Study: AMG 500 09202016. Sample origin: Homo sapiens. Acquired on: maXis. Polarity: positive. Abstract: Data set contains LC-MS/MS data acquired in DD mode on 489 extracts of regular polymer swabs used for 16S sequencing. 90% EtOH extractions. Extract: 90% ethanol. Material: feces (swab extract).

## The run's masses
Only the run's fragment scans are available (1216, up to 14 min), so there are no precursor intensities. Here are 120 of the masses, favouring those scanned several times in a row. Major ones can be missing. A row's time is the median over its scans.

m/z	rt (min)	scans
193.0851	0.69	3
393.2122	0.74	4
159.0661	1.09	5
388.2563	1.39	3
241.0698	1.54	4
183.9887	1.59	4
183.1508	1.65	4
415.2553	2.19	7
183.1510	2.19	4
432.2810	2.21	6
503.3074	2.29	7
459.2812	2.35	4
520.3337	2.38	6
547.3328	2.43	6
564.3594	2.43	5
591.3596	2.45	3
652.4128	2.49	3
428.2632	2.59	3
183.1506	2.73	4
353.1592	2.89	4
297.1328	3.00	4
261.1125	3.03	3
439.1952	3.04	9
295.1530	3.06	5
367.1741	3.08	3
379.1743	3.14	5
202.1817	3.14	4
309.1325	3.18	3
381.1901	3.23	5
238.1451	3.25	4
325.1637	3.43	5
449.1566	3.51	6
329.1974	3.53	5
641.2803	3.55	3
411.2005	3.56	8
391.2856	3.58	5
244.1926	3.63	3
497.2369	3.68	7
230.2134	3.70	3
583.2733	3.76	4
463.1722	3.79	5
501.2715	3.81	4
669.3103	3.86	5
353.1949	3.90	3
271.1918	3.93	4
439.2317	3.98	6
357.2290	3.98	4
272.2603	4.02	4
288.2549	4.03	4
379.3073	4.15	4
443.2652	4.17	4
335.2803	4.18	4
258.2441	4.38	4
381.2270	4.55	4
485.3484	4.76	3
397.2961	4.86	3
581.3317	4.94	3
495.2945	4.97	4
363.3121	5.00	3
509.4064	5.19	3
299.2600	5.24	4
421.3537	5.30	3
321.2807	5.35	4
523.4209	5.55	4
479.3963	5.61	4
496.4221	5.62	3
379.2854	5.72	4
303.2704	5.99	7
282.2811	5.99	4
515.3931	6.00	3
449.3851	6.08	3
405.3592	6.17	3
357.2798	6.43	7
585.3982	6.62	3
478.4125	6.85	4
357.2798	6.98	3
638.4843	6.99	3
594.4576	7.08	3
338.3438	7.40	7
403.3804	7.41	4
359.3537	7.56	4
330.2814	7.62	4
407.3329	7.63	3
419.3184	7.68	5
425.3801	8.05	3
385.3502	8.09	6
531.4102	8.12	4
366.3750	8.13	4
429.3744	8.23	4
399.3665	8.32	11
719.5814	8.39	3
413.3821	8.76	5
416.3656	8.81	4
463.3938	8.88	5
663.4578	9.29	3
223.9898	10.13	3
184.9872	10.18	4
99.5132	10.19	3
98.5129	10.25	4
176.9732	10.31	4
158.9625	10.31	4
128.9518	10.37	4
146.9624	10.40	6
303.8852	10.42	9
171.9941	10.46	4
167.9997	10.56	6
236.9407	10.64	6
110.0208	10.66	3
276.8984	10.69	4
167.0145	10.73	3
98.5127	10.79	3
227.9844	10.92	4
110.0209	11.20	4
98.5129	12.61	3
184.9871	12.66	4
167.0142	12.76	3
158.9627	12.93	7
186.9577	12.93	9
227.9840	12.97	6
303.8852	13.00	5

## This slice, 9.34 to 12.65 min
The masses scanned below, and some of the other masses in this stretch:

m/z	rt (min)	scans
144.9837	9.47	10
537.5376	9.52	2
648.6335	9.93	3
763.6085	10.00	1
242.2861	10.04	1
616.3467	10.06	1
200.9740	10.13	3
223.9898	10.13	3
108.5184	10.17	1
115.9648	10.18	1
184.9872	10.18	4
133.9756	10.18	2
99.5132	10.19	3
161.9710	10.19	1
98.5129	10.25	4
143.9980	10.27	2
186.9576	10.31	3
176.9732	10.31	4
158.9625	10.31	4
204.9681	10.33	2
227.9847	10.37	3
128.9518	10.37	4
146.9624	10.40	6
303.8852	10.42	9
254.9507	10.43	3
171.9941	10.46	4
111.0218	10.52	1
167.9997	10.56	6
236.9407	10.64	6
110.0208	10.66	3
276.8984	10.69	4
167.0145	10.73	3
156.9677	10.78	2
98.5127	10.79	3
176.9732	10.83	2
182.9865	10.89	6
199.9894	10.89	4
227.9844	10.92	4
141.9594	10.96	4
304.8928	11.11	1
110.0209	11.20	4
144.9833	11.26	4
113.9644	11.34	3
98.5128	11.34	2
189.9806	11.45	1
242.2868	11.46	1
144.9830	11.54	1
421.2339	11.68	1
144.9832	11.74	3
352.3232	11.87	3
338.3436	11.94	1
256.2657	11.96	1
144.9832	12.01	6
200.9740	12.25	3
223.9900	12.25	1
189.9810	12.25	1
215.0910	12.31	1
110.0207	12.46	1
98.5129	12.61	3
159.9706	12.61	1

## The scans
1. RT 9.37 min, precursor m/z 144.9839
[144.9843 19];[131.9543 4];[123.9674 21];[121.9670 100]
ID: Tentative composition C5H2N2NaS+. A better scan would help confirm this. Some main peaks are unassigned, so the spectrum may be mixed.

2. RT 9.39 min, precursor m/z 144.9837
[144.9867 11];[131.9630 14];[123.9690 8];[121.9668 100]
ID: Tentative composition C5H2N2NaS+. A better scan would help confirm this. Some main peaks are unassigned, so the spectrum may be mixed.

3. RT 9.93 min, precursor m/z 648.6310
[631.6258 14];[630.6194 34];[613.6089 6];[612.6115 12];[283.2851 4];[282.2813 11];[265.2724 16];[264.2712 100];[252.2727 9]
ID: Composition C42H82NO3+; not identified further. A better scan would help confirm this. Some main peaks are unassigned, so the spectrum may be mixed.

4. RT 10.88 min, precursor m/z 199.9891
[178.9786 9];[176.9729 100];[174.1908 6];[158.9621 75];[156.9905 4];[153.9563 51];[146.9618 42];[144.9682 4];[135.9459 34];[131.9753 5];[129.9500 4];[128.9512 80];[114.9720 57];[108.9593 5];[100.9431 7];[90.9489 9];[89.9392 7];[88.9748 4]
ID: Likely inorganic or metal-containing ion.

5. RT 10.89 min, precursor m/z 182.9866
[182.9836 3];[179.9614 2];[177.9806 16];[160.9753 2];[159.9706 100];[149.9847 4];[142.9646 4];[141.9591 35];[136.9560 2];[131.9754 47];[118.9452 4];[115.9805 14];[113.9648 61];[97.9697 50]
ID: Likely inorganic or metal-containing ion.

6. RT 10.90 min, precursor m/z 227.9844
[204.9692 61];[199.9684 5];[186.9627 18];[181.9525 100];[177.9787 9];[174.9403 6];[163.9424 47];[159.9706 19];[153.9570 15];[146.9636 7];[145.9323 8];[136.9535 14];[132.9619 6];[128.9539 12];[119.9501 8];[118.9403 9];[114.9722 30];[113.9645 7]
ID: Likely inorganic or metal-containing ion.

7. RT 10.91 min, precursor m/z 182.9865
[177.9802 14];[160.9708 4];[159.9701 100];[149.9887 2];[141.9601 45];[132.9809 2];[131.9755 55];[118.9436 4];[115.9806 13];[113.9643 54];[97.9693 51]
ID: Likely inorganic or metal-containing ion.

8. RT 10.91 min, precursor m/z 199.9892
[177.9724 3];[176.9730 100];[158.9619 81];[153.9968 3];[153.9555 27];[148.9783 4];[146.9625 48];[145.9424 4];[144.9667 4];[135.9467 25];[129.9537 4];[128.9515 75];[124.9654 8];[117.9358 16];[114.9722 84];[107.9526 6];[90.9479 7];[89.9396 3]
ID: Likely inorganic or metal-containing ion.

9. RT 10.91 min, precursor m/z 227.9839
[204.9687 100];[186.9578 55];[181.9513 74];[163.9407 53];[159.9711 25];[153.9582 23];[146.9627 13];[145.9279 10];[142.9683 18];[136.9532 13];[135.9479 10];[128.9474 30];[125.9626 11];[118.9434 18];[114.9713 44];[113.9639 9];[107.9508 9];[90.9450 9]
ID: Likely inorganic or metal-containing ion.

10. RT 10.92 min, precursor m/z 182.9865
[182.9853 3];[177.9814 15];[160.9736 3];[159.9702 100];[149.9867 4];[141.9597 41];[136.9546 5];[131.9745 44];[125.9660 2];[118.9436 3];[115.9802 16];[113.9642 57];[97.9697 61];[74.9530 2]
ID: Likely inorganic or metal-containing ion.

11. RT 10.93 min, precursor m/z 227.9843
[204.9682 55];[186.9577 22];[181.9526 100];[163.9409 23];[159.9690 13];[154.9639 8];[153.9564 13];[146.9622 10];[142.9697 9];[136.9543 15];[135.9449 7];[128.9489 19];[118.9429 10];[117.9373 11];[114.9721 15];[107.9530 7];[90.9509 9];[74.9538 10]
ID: Likely inorganic or metal-containing ion.

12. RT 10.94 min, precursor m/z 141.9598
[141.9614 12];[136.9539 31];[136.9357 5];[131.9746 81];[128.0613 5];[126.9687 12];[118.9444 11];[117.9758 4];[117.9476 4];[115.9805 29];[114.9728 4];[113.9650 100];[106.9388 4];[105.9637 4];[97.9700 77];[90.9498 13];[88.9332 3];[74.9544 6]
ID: Likely inorganic or metal-containing ion.

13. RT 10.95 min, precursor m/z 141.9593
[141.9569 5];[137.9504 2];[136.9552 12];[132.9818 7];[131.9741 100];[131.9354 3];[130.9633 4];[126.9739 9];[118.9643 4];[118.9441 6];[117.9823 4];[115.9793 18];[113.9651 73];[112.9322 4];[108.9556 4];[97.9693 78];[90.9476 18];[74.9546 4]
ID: Likely inorganic or metal-containing ion.

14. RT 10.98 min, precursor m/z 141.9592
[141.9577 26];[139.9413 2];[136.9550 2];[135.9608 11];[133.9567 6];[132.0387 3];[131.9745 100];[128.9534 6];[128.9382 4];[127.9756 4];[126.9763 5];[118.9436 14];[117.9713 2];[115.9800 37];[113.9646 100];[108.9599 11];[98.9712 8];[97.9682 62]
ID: Likely inorganic or metal-containing ion.

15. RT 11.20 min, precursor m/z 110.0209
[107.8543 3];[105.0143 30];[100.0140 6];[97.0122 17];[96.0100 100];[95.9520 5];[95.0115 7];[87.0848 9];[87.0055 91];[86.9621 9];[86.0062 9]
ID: Likely inorganic or metal-containing ion. A better scan would help confirm this.

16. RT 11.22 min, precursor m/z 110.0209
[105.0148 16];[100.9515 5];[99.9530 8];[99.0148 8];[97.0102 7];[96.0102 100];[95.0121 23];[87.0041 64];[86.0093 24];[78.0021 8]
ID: Likely inorganic or metal-containing ion. A better scan would help confirm this.

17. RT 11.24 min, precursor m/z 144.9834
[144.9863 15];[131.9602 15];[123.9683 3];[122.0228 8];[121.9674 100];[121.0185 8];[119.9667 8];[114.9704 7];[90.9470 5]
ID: Likely inorganic or metal-containing ion.

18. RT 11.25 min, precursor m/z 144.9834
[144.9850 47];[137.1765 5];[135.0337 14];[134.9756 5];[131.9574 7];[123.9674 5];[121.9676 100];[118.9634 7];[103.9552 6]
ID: Tentative composition C5H2N2NaS+. A better scan would help confirm this. Some main peaks are unassigned, so the spectrum may be mixed.

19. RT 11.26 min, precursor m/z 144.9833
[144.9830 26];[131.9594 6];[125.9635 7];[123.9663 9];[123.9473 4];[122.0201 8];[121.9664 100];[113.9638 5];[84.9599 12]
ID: Tentative composition C5H2N2NaS+. A better scan would help confirm this. Some main peaks are unassigned, so the spectrum may be mixed.

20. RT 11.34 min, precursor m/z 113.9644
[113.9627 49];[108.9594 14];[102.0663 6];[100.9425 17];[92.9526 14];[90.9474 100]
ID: Likely iron adduct ion: FeC2H4NO+.

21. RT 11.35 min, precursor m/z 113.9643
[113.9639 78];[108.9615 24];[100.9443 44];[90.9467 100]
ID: Likely iron adduct ion: FeC2H4NO+.

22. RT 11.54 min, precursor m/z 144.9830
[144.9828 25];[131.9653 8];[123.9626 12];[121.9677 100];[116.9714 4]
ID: Tentative composition C5H2N2NaS+. A better scan would help confirm this. Some main peaks are unassigned, so the spectrum may be mixed.

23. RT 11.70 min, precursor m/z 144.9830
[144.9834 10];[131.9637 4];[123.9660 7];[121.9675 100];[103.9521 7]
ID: Tentative composition C5H2N2NaS+. A better scan would help confirm this. Some main peaks are unassigned, so the spectrum may be mixed.

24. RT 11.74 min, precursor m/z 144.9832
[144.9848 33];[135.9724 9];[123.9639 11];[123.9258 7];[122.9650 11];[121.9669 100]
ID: Tentative composition C5H2N2NaS+. A better scan would help confirm this. Some main peaks are unassigned, so the spectrum may be mixed.

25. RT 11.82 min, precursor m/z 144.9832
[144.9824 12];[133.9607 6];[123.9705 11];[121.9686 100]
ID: Tentative composition C5H2N2NaS+. Some main peaks are unassigned, so the spectrum may be mixed.

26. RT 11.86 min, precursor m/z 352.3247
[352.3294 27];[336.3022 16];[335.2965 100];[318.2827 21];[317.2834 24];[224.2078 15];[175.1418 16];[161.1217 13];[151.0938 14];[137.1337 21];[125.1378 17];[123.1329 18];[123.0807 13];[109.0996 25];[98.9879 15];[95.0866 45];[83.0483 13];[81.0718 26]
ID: Losses from the precursor: NH3 to 335.2965. Fragments with one fitting formula: 123.0807 C8H11O+.

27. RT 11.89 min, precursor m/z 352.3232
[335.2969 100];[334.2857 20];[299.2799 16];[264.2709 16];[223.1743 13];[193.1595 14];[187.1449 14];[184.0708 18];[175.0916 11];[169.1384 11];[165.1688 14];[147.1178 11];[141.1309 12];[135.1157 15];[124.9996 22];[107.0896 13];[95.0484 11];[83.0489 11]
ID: Tentative composition C22H42NO2+. A better scan would help confirm this.

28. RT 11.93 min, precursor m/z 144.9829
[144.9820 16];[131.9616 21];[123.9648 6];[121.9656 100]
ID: Tentative composition C5H2N2NaS+. A better scan would help confirm this. Some main peaks are unassigned, so the spectrum may be mixed.

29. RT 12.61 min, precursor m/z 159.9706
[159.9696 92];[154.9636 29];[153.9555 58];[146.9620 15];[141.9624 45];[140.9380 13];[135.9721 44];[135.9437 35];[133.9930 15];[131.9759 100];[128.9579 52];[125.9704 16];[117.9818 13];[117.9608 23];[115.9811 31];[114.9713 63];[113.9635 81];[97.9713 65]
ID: Likely inorganic or metal-containing ion.

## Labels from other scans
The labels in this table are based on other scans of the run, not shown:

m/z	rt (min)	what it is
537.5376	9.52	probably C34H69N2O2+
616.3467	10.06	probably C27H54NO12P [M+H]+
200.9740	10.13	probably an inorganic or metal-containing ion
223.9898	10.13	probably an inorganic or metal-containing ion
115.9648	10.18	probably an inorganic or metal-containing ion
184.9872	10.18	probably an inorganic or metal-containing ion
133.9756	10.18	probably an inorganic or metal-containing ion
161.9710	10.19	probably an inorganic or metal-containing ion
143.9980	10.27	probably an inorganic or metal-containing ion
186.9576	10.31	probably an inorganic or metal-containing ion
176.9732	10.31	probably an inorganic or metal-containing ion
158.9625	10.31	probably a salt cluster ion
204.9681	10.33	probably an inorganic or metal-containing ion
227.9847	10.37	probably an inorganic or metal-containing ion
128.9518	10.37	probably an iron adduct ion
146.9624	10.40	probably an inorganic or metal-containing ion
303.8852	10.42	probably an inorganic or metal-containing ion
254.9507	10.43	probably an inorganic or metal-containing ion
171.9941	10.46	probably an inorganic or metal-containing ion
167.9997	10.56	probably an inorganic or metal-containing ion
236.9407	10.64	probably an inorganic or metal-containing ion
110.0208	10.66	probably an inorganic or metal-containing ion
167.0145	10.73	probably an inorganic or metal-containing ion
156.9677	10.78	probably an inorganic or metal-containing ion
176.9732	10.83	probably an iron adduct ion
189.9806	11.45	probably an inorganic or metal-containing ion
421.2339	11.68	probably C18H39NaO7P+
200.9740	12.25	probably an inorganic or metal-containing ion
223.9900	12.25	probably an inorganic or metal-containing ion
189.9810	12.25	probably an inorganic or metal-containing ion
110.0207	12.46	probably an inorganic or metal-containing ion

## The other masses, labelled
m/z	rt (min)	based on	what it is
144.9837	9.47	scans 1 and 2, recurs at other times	tentatively C5H2N2NaS+ (the spectrum may be mixed) (perhaps background, or a peak's tail)
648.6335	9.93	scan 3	probably C42H82NO3+ (the spectrum may be mixed)
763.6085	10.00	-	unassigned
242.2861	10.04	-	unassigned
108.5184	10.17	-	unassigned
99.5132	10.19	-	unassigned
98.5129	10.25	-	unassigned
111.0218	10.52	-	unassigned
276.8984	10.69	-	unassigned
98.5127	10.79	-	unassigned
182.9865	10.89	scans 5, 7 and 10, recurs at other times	probably an inorganic or metal-containing ion (perhaps background, or a peak's tail)
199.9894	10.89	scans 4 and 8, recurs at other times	probably an inorganic or metal-containing ion (perhaps background, or a peak's tail)
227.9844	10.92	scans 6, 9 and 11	probably an inorganic or metal-containing ion
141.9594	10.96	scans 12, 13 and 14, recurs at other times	probably an inorganic or metal-containing ion (perhaps background, or a peak's tail)
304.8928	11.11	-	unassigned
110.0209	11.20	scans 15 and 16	probably an inorganic or metal-containing ion
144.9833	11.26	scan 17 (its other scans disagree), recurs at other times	probably an inorganic or metal-containing ion (perhaps background, or a peak's tail)
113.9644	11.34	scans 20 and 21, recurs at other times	probably an iron adduct ion (perhaps background, or a peak's tail)
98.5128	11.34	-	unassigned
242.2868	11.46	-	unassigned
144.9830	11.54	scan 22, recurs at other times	tentatively C5H2N2NaS+ (the spectrum may be mixed) (perhaps background, or a peak's tail)
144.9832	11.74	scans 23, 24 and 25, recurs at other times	tentatively C5H2N2NaS+ (the spectrum may be mixed) (perhaps background, or a peak's tail)
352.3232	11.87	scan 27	tentatively C22H42NO2+
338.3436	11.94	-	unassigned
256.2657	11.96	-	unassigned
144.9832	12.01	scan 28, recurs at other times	tentatively C5H2N2NaS+ (the spectrum may be mixed) (perhaps background, or a peak's tail)
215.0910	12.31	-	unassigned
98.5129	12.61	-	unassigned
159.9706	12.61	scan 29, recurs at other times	probably an inorganic or metal-containing ion (perhaps background, or a peak's tail)